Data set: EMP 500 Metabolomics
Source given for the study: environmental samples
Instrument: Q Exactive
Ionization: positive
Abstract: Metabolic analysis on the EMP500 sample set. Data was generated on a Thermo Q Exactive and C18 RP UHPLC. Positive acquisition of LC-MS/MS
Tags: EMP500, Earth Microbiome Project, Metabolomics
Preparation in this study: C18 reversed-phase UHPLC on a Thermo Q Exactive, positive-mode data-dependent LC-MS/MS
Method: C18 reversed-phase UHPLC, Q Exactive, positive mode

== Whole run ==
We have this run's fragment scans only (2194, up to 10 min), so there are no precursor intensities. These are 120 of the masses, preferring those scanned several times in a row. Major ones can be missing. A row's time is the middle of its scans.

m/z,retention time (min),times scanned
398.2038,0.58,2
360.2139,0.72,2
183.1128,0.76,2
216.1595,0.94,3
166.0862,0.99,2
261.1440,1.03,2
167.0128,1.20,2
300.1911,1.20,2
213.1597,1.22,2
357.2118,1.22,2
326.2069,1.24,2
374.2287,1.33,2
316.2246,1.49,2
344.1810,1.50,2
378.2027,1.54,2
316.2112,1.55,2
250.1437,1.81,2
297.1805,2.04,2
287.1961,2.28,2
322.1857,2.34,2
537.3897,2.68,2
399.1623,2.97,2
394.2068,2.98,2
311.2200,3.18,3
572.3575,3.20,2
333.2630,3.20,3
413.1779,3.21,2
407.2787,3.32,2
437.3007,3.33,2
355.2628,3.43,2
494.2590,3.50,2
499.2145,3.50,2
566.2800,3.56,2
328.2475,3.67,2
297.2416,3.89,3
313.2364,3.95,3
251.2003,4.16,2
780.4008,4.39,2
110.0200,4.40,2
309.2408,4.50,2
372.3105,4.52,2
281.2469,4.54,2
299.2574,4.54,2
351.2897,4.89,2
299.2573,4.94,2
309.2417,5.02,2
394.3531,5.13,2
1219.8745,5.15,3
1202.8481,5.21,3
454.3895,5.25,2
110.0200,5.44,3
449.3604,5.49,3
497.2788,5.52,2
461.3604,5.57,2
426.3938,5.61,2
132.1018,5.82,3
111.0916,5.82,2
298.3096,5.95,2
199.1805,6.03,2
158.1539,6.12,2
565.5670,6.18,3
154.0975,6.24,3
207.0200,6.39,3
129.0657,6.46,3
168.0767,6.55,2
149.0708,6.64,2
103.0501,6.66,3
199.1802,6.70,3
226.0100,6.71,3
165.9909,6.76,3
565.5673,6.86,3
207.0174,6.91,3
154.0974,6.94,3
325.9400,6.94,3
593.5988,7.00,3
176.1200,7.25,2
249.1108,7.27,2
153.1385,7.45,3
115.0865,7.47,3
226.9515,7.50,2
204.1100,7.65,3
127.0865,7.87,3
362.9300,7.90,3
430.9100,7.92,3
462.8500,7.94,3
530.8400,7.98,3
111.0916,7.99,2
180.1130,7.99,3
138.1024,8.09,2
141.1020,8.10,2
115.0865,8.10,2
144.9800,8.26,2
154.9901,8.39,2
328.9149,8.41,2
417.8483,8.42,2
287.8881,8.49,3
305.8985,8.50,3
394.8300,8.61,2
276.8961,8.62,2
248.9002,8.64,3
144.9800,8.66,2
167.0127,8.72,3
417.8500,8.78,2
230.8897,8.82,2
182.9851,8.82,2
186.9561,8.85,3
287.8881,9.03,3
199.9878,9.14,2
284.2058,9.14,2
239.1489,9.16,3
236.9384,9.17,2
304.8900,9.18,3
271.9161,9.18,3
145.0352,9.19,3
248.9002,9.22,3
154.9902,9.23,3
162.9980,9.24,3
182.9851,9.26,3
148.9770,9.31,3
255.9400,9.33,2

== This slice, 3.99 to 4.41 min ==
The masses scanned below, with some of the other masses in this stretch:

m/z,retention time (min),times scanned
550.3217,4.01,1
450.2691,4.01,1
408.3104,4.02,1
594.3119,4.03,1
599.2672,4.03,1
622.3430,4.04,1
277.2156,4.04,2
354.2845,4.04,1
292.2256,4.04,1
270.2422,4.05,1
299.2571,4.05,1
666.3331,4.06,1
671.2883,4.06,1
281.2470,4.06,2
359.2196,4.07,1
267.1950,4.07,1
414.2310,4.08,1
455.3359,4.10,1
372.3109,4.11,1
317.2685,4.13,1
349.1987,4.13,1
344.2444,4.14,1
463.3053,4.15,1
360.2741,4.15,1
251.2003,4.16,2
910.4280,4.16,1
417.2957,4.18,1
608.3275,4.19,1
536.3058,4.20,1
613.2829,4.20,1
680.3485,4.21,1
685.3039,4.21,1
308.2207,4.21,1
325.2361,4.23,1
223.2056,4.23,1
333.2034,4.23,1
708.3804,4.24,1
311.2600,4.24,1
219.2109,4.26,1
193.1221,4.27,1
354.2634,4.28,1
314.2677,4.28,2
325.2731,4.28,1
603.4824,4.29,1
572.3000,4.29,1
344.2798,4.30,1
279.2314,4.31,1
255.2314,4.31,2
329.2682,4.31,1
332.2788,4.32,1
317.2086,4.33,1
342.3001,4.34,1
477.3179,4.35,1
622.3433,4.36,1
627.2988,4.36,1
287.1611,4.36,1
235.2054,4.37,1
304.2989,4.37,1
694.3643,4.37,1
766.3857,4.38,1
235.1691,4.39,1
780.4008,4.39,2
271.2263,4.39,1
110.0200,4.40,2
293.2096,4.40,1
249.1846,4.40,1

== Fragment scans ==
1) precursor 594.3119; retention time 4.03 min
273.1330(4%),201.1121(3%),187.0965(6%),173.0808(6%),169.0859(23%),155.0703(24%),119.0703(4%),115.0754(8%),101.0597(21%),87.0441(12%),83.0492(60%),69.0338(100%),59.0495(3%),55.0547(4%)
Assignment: Likely formula C27H44O13 ([M+NH4]+, ion C27H48NO13+). Class: Carboxylic acids and derivatives.
Fragment ions:
187.0965: C9H15O4+
173.0808: C8H13O4+
169.0859: C9H13O3+
155.0703: C8H11O3+
115.0754: C6H11O2+
101.0597: C5H9O2+
87.0441: C4H7O2+
83.0492: C5H7O+
69.0338: C4H5O+
55.0547: C4H7+

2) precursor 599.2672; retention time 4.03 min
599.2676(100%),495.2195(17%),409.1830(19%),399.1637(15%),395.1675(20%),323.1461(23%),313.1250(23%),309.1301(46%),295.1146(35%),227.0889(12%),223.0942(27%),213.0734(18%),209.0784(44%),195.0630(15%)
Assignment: Comes out with scan 1, and the two masses fit one molecule, C27H44O13, as [M+NH4]+ there and [M+Na]+ here. That would make the ion C27H44NaO13+.
Fragment ions:
599.2676: C27H44NaO13+ (precursor)
495.2195: C23H36NaO10+
409.1830: C19H30NaO8+
395.1675: C18H28NaO8+
323.1461: C15H24NaO6+
313.1250: C13H22NaO7+
309.1301: C14H22NaO6+
295.1146: C13H20NaO6+
227.0889: C9H16NaO5+
223.0942: C10H16NaO4+
213.0734: C8H14NaO5+
209.0784: C9H14NaO4+
195.0630: C8H12NaO4+

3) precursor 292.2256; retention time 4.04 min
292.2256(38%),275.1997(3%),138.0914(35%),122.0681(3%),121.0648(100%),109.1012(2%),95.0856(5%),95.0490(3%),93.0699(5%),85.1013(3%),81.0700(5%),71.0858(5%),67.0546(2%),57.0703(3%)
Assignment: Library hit: N-[2-(4-hydroxyphenyl)ethyl]decanamide; C18H29NO2; [M+H]+; C(CCCCCC)CCC(=O)NCCc1ccc(O)cc1. Belongs to Phenols.
Fragment ions:
292.2256: C18H30NO2+ (precursor)
138.0914: C8H12NO+ from *NCCc1ccc(O)cc1
121.0648: C8H9O+ from *CCc1ccc(O)cc1
95.0856: C7H11+
93.0699: C7H9+
85.1013: C6H13+ from *CCCCCC
81.0700: C6H9+
71.0858: C5H11+ from *CCCCC
67.0546: C5H7+
57.0703: C4H9+ from *CCCC

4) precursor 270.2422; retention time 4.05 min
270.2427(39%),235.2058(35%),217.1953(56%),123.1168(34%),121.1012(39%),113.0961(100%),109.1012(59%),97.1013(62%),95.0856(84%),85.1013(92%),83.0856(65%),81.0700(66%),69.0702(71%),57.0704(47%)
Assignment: Ion formula C16H32NO2+; adduct and structure open.
Fragment ions:
270.2427: C16H32NO2+ (precursor)
235.2058: C16H27O+ (loss of H2O + NH3)
217.1953: C16H25+ (loss of 2 H2O + NH3)
123.1168: C9H15+
121.1012: C9H13+
113.0961: C7H13O+
109.1012: C8H13+
97.1013: C7H13+
95.0856: C7H11+
85.1013: C6H13+
83.0856: C6H11+
81.0700: C6H9+
69.0702: C5H9+
57.0704: C4H9+

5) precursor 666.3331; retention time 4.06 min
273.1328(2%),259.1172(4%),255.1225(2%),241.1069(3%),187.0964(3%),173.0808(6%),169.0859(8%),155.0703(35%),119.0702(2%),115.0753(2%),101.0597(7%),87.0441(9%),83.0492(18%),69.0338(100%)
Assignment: Likely formula C30H48O15 ([M+NH4]+, ion C30H52NO15+). Class: Carboxylic acids and derivatives.
Fragment ions:
259.1172: C12H19O6+
173.0808: C8H13O4+
169.0859: C9H13O3+
155.0703: C8H11O3+
101.0597: C5H9O2+
87.0441: C4H7O2+
83.0492: C5H7O+
69.0338: C4H5O+

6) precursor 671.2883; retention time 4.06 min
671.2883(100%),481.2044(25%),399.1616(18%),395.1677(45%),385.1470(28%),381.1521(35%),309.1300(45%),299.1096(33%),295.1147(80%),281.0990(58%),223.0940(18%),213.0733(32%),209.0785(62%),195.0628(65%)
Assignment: Comes out with scan 5, and the two masses fit one molecule, C30H48O15, as [M+NH4]+ there and [M+Na]+ here. So this ion is probably C30H48NaO15+.
Fragment ions:
671.2883: C30H48NaO15+ (precursor)
399.1616: C17H28NaO9+
395.1677: C18H28NaO8+
385.1470: C16H26NaO9+
381.1521: C17H26NaO8+
309.1300: C14H22NaO6+
299.1096: C12H20NaO7+
295.1147: C13H20NaO6+
281.0990: C12H18NaO6+
223.0940: C10H16NaO4+
213.0733: C8H14NaO5+
209.0785: C9H14NaO4+
195.0628: C8H12NaO4+

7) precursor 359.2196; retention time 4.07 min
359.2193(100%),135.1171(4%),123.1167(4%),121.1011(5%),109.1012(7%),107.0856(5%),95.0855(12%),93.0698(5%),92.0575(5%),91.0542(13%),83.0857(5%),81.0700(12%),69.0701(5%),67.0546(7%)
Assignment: Likely formula C20H32O4 ([M+Na]+, ion C20H32NaO4+).
Structure candidates for C20H32O4 [M+Na]+, most likely first:
Prostaglandin A1, CCCCCC(O)C=CC1C=CC(=O)C1CCCCCCC(=O)O 0.26
CCCCCC=CCC=CCC1OOC1CC=CCCCC(=O)O 0.06
not listed 0.68
Fragment ions:
359.2193: C20H32NaO4+ (precursor)
135.1171: C10H15+
123.1167: C9H15+
121.1011: C9H13+
109.1012: C8H13+
107.0856: C8H11+
95.0855: C7H11+
93.0698: C7H9+
91.0542: C7H7+
83.0857: C6H11+
81.0700: C6H9+
69.0701: C5H9+
67.0546: C5H7+

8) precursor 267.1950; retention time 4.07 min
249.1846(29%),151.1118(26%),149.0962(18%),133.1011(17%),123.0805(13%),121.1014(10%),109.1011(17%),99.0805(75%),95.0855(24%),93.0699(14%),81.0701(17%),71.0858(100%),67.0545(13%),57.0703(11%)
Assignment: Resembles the [M+H]+ spectrum of FA 18:2;O (m/z 297.2424); the precursor differs by -C2H6. (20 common, 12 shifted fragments) Ion C16H27O3+, neutral C16H26O3. The link is tentative.
Fragment ions:
249.1846: C16H25O2+ (loss of H2O)
151.1118: C10H15O+
133.1011: C10H13+
123.0805: C8H11O+
121.1014: C9H13+
109.1011: C8H13+
99.0805: C6H11O+
95.0855: C7H11+
93.0699: C7H9+
81.0701: C6H9+
71.0858: C5H11+
67.0545: C5H7+
57.0703: C4H9+

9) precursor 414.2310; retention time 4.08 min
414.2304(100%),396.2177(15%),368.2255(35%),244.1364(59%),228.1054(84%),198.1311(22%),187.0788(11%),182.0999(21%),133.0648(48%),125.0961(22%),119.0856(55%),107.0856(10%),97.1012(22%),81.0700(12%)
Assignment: Likely formula C21H35NO5S ([M+H]+, ion C21H36NO5S+).
Fragment ions:
414.2304: C21H36NO5S+ (precursor)
368.2255: C20H34NO3S+ (loss of CH2O2)
244.1364: C12H22NO2S+
228.1054: C11H18NO2S+
198.1311: C11H20NS+
187.0788: C9H15O2S+
182.0999: C10H16NS+
133.0648: C9H9O+
125.0961: C8H13O+
119.0856: C9H11+
107.0856: C8H11+
97.1012: C7H13+
81.0700: C6H9+

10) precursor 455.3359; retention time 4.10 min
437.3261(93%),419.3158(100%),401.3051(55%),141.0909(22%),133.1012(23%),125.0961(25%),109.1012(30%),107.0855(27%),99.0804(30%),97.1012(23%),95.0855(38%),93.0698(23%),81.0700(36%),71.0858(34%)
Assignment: Level 4: C26H46O6 | [M+H]+.
Fragment ions:
437.3261: C26H45O5+ (loss of H2O)
419.3158: C26H43O4+ (loss of 2 H2O)
401.3051: C26H41O3+ (loss of 3 H2O)
141.0909: C8H13O2+
133.1012: C10H13+
125.0961: C8H13O+
109.1012: C8H13+
107.0855: C8H11+
99.0804: C6H11O+
97.1012: C7H13+
95.0855: C7H11+
93.0698: C7H9+
81.0700: C6H9+
71.0858: C5H11+

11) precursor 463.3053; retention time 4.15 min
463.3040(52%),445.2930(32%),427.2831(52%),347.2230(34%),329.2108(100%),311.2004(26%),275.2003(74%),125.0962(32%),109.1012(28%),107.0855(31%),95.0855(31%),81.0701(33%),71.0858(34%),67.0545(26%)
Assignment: Best ion formula, uncertain: C27H43O6+.
Fragment ions:
463.3040: C27H43O6+ (precursor)
445.2930: C27H41O5+ (loss of H2O)
427.2831: C27H39O4+ (loss of 2 H2O)
347.2230: C21H31O4+
329.2108: C21H29O3+
275.2003: C18H27O2+
125.0962: C8H13O+
109.1012: C8H13+
107.0855: C8H11+
95.0855: C7H11+
81.0701: C6H9+
71.0858: C5H11+
67.0545: C5H7+

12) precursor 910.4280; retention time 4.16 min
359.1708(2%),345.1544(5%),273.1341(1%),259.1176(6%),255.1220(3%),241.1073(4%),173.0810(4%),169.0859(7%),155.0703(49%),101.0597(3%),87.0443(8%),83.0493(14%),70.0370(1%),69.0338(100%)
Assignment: Small ions: 87.0443 C4H7O2+, 69.0338 C4H5O+.

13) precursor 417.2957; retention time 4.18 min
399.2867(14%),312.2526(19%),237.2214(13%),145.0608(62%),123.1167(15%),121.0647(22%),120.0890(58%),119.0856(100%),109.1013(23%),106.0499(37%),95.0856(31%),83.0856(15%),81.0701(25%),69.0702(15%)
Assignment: Likely formula C21H40N2O6 ([M+H]+, ion C21H41N2O6+). Class: Carboxylic acids and derivatives.
Structure candidates for C21H40N2O6 [M+H]+, most likely first:
CCCCCCCCCCCCCC(O)CC(=O)NCC(=O)NC(CO)C(=O)O (in silico) 0.21
CC(C)CCCCCCCCCCC(O)CC(=O)NCC(=O)NC(CO)C(=O)O (in silico) 0.03
not listed 0.76
Fragment ions:
399.2867: C21H39N2O5+ (loss of H2O)
312.2526: C18H34NO3+
237.2214: C16H29O+
145.0608: C5H9N2O3+
123.1167: C9H15+
121.0647: C8H9O+
119.0856: C9H11+
109.1013: C8H13+
106.0499: C3H8NO3+
95.0856: C7H11+
83.0856: C6H11+
81.0701: C6H9+
69.0702: C5H9+

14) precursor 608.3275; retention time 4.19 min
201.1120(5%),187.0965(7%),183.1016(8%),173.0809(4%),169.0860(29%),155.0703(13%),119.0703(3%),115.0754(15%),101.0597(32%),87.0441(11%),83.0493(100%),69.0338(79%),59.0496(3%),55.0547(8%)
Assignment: Likely formula C28H46O13 ([M+NH4]+, ion C28H50NO13+). Class: Carboxylic acids and derivatives.
Fragment ions:
201.1120: C10H17O4+
187.0965: C9H15O4+
183.1016: C10H15O3+
169.0860: C9H13O3+
155.0703: C8H11O3+
115.0754: C6H11O2+
101.0597: C5H9O2+
87.0441: C4H7O2+
83.0493: C5H7O+
69.0338: C4H5O+
55.0547: C4H7+

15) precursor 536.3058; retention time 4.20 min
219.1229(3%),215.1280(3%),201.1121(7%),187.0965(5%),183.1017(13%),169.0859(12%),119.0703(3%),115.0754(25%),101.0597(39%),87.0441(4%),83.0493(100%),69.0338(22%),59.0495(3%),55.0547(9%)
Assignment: Likely formula C25H42O11 ([M+NH4]+, ion C25H46NO11+). Class: Carboxylic acids and derivatives.
Fragment ions:
201.1121: C10H17O4+
187.0965: C9H15O4+
183.1017: C10H15O3+
169.0859: C9H13O3+
115.0754: C6H11O2+
101.0597: C5H9O2+
83.0493: C5H7O+
69.0338: C4H5O+
55.0547: C4H7+

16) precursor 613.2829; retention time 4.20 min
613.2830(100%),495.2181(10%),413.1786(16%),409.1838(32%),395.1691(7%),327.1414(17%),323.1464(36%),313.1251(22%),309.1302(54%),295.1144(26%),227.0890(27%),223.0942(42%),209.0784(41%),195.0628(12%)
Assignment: Elutes with scan 14, and the two masses fit one molecule, C28H46O13, as [M+NH4]+ there and [M+Na]+ here. That would make the ion C28H46NaO13+.
Fragment ions:
613.2830: C28H46NaO13+ (precursor)
495.2181: C23H36NaO10+
327.1414: C14H24NaO7+
323.1464: C15H24NaO6+
313.1251: C13H22NaO7+
309.1302: C14H22NaO6+
295.1144: C13H20NaO6+
227.0890: C9H16NaO5+
223.0942: C10H16NaO4+
209.0784: C9H14NaO4+
195.0628: C8H12NaO4+

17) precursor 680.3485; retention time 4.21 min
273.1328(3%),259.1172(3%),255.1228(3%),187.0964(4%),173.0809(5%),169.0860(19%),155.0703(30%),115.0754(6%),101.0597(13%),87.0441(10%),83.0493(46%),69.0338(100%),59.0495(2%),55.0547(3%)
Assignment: Likely formula C31H50O15 ([M+NH4]+, ion C31H54NO15+). Class: Carboxylic acids and derivatives.
Fragment ions:
187.0964: C9H15O4+
173.0809: C8H13O4+
169.0860: C9H13O3+
155.0703: C8H11O3+
115.0754: C6H11O2+
101.0597: C5H9O2+
87.0441: C4H7O2+
83.0493: C5H7O+
69.0338: C4H5O+

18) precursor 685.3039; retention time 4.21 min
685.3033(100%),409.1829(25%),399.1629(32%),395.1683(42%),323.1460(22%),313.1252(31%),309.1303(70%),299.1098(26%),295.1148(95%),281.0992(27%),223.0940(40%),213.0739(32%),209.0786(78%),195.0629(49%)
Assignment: Comes out with scan 17, and together they fit one molecule, C31H50O15, as [M+NH4]+ there and [M+Na]+ here. So this ion is probably C31H50NaO15+.
Fragment ions:
685.3033: C31H50NaO15+ (precursor)
409.1829: C19H30NaO8+
323.1460: C15H24NaO6+
313.1252: C13H22NaO7+
309.1303: C14H22NaO6+
299.1098: C12H20NaO7+
295.1148: C13H20NaO6+
281.0992: C12H18NaO6+
223.0940: C10H16NaO4+
213.0739: C8H14NaO5+
209.0786: C9H14NaO4+
195.0629: C8H12NaO4+

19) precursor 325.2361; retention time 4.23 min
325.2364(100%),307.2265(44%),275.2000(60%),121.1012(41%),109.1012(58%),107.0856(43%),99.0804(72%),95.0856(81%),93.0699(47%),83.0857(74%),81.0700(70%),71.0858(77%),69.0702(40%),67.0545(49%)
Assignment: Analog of FA 18:2;O; mass difference +27.9949, +CO. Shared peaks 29, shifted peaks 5. Likely C19H32O4, observed as [M+H]+. Treat the relationship as a lead only.
Fragment ions:
325.2364: C19H33O4+ (precursor)
307.2265: C19H31O3+ (loss of H2O)
121.1012: C9H13+
109.1012: C8H13+
107.0856: C8H11+
99.0804: C6H11O+
95.0856: C7H11+
93.0699: C7H9+
83.0857: C6H11+
81.0700: C6H9+
71.0858: C5H11+
69.0702: C5H9+
67.0545: C5H7+

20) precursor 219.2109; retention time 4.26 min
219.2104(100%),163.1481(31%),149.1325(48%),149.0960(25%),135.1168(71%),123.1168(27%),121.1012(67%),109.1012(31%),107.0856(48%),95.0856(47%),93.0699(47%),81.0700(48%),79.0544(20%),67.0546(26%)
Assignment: Ion formula C16H27+; adduct and structure open.
Fragment ions:
219.2104: C16H27+ (precursor)
163.1481: C12H19+ (loss of C4H8)
149.1325: C11H17+ (loss of C5H10)
135.1168: C10H15+ (loss of C6H12)
123.1168: C9H15+ (loss of C7H12)
121.1012: C9H13+ (loss of C7H14)
109.1012: C8H13+
107.0856: C8H11+
95.0856: C7H11+
93.0699: C7H9+
81.0700: C6H9+
79.0544: C6H7+
67.0546: C5H7+

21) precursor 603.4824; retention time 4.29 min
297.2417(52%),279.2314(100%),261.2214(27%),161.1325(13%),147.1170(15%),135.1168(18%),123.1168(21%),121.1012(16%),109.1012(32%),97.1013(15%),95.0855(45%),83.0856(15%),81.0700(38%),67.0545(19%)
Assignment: Likely formula C34H66O8 ([M+H]+, ion C34H67O8+). Class: Fatty Acyls.
Fragment ions:
297.2417: C18H33O3+
279.2314: C18H31O2+
261.2214: C18H29O+
161.1325: C12H17+
147.1170: C11H15+
135.1168: C10H15+
123.1168: C9H15+
121.1012: C9H13+
109.1012: C8H13+
97.1013: C7H13+
95.0855: C7H11+
83.0856: C6H11+
81.0700: C6H9+
67.0545: C5H7+

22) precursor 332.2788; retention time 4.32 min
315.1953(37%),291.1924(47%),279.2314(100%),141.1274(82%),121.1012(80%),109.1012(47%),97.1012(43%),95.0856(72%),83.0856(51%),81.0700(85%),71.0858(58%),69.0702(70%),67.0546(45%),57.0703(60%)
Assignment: Best ion formula, uncertain: C18H38NO4+.
Fragment ions:
279.2314: C18H31O2+ (loss of 2 H2O + NH3)
141.1274: C9H17O+
121.1012: C9H13+
109.1012: C8H13+
97.1012: C7H13+
95.0856: C7H11+
83.0856: C6H11+
81.0700: C6H9+
71.0858: C5H11+
69.0702: C5H9+
67.0546: C5H7+
57.0703: C4H9+

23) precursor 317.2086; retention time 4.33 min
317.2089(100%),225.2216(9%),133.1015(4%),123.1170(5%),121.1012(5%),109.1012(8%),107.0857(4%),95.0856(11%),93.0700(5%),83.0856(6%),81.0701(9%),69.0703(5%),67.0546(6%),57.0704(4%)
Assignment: Ion formula C18H30NaO3+; adduct and structure open. Another ion of the same compound would help confirm this.
Fragment ions:
317.2089: C18H30NaO3+ (precursor)
225.2216: C15H29O+ (loss of C3HNaO2)
133.1015: C10H13+
123.1170: C9H15+
121.1012: C9H13+
109.1012: C8H13+
107.0857: C8H11+
95.0856: C7H11+
93.0700: C7H9+
83.0856: C6H11+
81.0701: C6H9+
69.0703: C5H9+
67.0546: C5H7+
57.0704: C4H9+

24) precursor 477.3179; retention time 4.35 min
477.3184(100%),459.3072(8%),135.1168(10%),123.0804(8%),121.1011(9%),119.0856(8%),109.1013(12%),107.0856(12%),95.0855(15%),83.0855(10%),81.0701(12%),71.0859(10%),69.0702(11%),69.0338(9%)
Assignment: Best ion formula, uncertain: C28H45O6+. Another ion of the same compound would help confirm this.
Fragment ions:
477.3184: C28H45O6+ (precursor)
135.1168: C10H15+
123.0804: C8H11O+
121.1011: C9H13+
119.0856: C9H11+
109.1013: C8H13+
107.0856: C8H11+
95.0855: C7H11+
83.0855: C6H11+
81.0701: C6H9+
71.0859: C5H11+
69.0702: C5H9+
69.0338: C4H5O+

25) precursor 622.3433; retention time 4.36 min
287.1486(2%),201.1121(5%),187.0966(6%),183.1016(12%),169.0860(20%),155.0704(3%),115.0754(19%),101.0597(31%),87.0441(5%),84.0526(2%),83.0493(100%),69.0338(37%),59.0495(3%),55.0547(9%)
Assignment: Likely formula C29H48O13 ([M+NH4]+, ion C29H52NO13+). Class: Carboxylic acids and derivatives.
Fragment ions:
201.1121: C10H17O4+
187.0966: C9H15O4+
183.1016: C10H15O3+
169.0860: C9H13O3+
115.0754: C6H11O2+
101.0597: C5H9O2+
87.0441: C4H7O2+
83.0493: C5H7O+
69.0338: C4H5O+
55.0547: C4H7+

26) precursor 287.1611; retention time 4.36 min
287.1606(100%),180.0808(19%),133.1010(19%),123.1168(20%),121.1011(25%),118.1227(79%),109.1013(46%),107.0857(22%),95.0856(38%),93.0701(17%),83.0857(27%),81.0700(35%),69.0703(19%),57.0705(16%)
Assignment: Best ion formula, uncertain: C16H24NaO3+.
Fragment ions:
287.1606: C16H24NaO3+ (precursor)
133.1010: C10H13+
123.1168: C9H15+
121.1011: C9H13+
109.1013: C8H13+
107.0857: C8H11+
95.0856: C7H11+
93.0701: C7H9+
83.0857: C6H11+
81.0700: C6H9+
69.0703: C5H9+
57.0705: C4H9+

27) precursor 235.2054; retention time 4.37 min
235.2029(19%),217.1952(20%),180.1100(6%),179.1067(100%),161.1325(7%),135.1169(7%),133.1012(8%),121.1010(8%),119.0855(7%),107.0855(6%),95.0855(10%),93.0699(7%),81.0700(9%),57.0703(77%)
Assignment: Ion formula C16H27O+; adduct and structure open.
Fragment ions:
235.2029: C16H27O+ (precursor)
217.1952: C16H25+ (loss of H2O)
161.1325: C12H17+ (loss of C4H10O)
135.1169: C10H15+
133.1012: C10H13+
121.1010: C9H13+
119.0855: C9H11+
107.0855: C8H11+
95.0855: C7H11+
93.0699: C7H9+
81.0700: C6H9+
57.0703: C4H9+

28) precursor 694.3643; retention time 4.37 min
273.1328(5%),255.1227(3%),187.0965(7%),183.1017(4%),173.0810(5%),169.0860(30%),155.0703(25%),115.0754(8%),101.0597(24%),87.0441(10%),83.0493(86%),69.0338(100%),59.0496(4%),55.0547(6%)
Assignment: Likely formula C32H52O15 ([M+NH4]+, ion C32H56NO15+). Class: Carboxylic acids and derivatives.
Fragment ions:
273.1328: C13H21O6+
187.0965: C9H15O4+
183.1017: C10H15O3+
173.0810: C8H13O4+
169.0860: C9H13O3+
155.0703: C8H11O3+
115.0754: C6H11O2+
101.0597: C5H9O2+
87.0441: C4H7O2+
83.0493: C5H7O+
69.0338: C4H5O+
55.0547: C4H7+

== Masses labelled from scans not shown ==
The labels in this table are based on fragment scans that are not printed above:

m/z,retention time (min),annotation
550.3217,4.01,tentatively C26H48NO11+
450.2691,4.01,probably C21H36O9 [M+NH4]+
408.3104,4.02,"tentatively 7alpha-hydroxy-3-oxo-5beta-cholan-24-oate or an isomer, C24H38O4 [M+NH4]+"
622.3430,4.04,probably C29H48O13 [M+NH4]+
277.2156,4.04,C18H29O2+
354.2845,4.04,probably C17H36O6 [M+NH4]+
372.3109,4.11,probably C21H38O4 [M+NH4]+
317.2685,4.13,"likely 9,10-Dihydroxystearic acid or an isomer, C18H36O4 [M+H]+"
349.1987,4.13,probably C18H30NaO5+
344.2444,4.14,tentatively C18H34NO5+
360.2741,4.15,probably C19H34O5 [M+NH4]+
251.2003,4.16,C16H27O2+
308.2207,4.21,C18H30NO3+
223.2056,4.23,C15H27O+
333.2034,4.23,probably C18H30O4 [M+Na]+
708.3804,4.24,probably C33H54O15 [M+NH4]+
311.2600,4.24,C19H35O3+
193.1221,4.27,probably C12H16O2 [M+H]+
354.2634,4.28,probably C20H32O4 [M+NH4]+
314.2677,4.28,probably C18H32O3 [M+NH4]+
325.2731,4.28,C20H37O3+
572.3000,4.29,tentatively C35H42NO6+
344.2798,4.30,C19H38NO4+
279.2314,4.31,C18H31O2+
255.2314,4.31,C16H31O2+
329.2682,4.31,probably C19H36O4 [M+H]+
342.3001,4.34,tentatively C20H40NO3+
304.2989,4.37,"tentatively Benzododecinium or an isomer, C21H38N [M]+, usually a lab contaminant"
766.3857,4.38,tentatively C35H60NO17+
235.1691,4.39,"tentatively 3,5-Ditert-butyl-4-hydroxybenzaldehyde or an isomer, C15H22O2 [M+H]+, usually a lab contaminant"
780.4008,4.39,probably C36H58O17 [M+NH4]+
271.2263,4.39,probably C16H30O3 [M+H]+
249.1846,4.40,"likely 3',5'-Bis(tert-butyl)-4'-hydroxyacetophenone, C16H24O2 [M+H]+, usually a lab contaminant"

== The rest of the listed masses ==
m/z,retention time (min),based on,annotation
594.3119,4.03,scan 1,probably C27H44O13 [M+NH4]+
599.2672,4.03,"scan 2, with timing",probably [M+Na]+ of the molecule that gives 594.3119 (C27H44O13)
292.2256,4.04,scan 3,"putatively N-[2-(4-hydroxyphenyl)ethyl]decanamide, C18H29NO2 [M+H]+"
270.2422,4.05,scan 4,C16H32NO2+
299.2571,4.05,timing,"probably [M+H-H2O]+ of the molecule that gives 317.2685 (likely 9,10-Dihydroxystearic acid or an isomer)"
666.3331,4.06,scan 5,probably C30H48O15 [M+NH4]+
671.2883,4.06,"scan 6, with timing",probably [M+Na]+ of the molecule that gives 666.3331 (C30H48O15)
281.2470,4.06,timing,"probably [M+H-2H2O]+ of the molecule that gives 317.2685 (likely 9,10-Dihydroxystearic acid or an isomer)"
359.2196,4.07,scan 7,probably C20H32O4 [M+Na]+
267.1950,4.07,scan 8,probably C16H26O3 [M+H]+
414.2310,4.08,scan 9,probably C21H35NO5S [M+H]+
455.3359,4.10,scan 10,probably C26H46O6 [M+H]+
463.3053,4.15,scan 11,tentatively C27H43O6+
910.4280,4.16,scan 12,unknown
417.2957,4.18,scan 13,probably C21H40N2O6 [M+H]+
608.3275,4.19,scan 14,probably C28H46O13 [M+NH4]+
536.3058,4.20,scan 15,probably C25H42O11 [M+NH4]+
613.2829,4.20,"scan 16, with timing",probably [M+Na]+ of the molecule that gives 608.3275 (C28H46O13)
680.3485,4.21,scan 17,probably C31H50O15 [M+NH4]+
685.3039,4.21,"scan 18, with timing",probably [M+Na]+ of the molecule that gives 680.3485 (C31H50O15)
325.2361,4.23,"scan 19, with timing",probably [M+H-H2O]+ of the molecule that gives 360.2741 (C19H34O5)
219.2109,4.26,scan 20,C16H27+
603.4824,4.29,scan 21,probably C34H66O8 [M+H]+
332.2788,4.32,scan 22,tentatively C18H38NO4+
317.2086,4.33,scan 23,probably C18H30NaO3+
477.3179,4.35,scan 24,tentatively C28H45O6+
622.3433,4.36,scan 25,probably C29H48O13 [M+NH4]+
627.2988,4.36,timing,probably [M+Na]+ of the molecule that gives 622.3433 (C29H48O13)
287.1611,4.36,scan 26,tentatively C16H24NaO3+
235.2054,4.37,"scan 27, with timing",probably [M+H-2H2O]+ of the molecule that gives 271.2263 (C16H30O3)
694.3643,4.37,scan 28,probably C32H52O15 [M+NH4]+
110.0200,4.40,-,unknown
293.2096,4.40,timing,probably [M+Na]+ of the molecule that gives 271.2263 (C16H30O3)

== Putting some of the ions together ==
- At 4.03 min, 2 masses probably come from one molecule, C27H44O13: 594.3119 [M+NH4]+ and 599.2672 [M+Na]+.
- At 4.06 min, 2 masses probably come from one molecule, C30H48O15: 666.3331 [M+NH4]+ and 671.2883 [M+Na]+.
- At 4.13 min, 3 masses probably come from one molecule, likely 9,10-Dihydroxystearic acid or an isomer (C18H36O4): 317.2685 [M+H]+, 299.2571 [M+H-H2O]+ and 281.2470 [M+H-2H2O]+.
- At 4.15 min, 2 masses probably come from one molecule, C19H34O5: 360.2741 [M+NH4]+ and 325.2361 [M+H-H2O]+.
- At 4.19 min, 2 masses probably come from one molecule, C28H46O13: 608.3275 [M+NH4]+ and 613.2829 [M+Na]+.
- At 4.21 min, 2 masses probably come from one molecule, C31H50O15: 680.3485 [M+NH4]+ and 685.3039 [M+Na]+.
- At 4.36 min, 2 masses probably come from one molecule, C29H48O13: 622.3433 [M+NH4]+ and 627.2988 [M+Na]+.
- At 4.39 min, 3 masses probably come from one molecule, C16H30O3: 271.2263 [M+H]+, 293.2096 [M+Na]+ and 235.2054 [M+H-2H2O]+.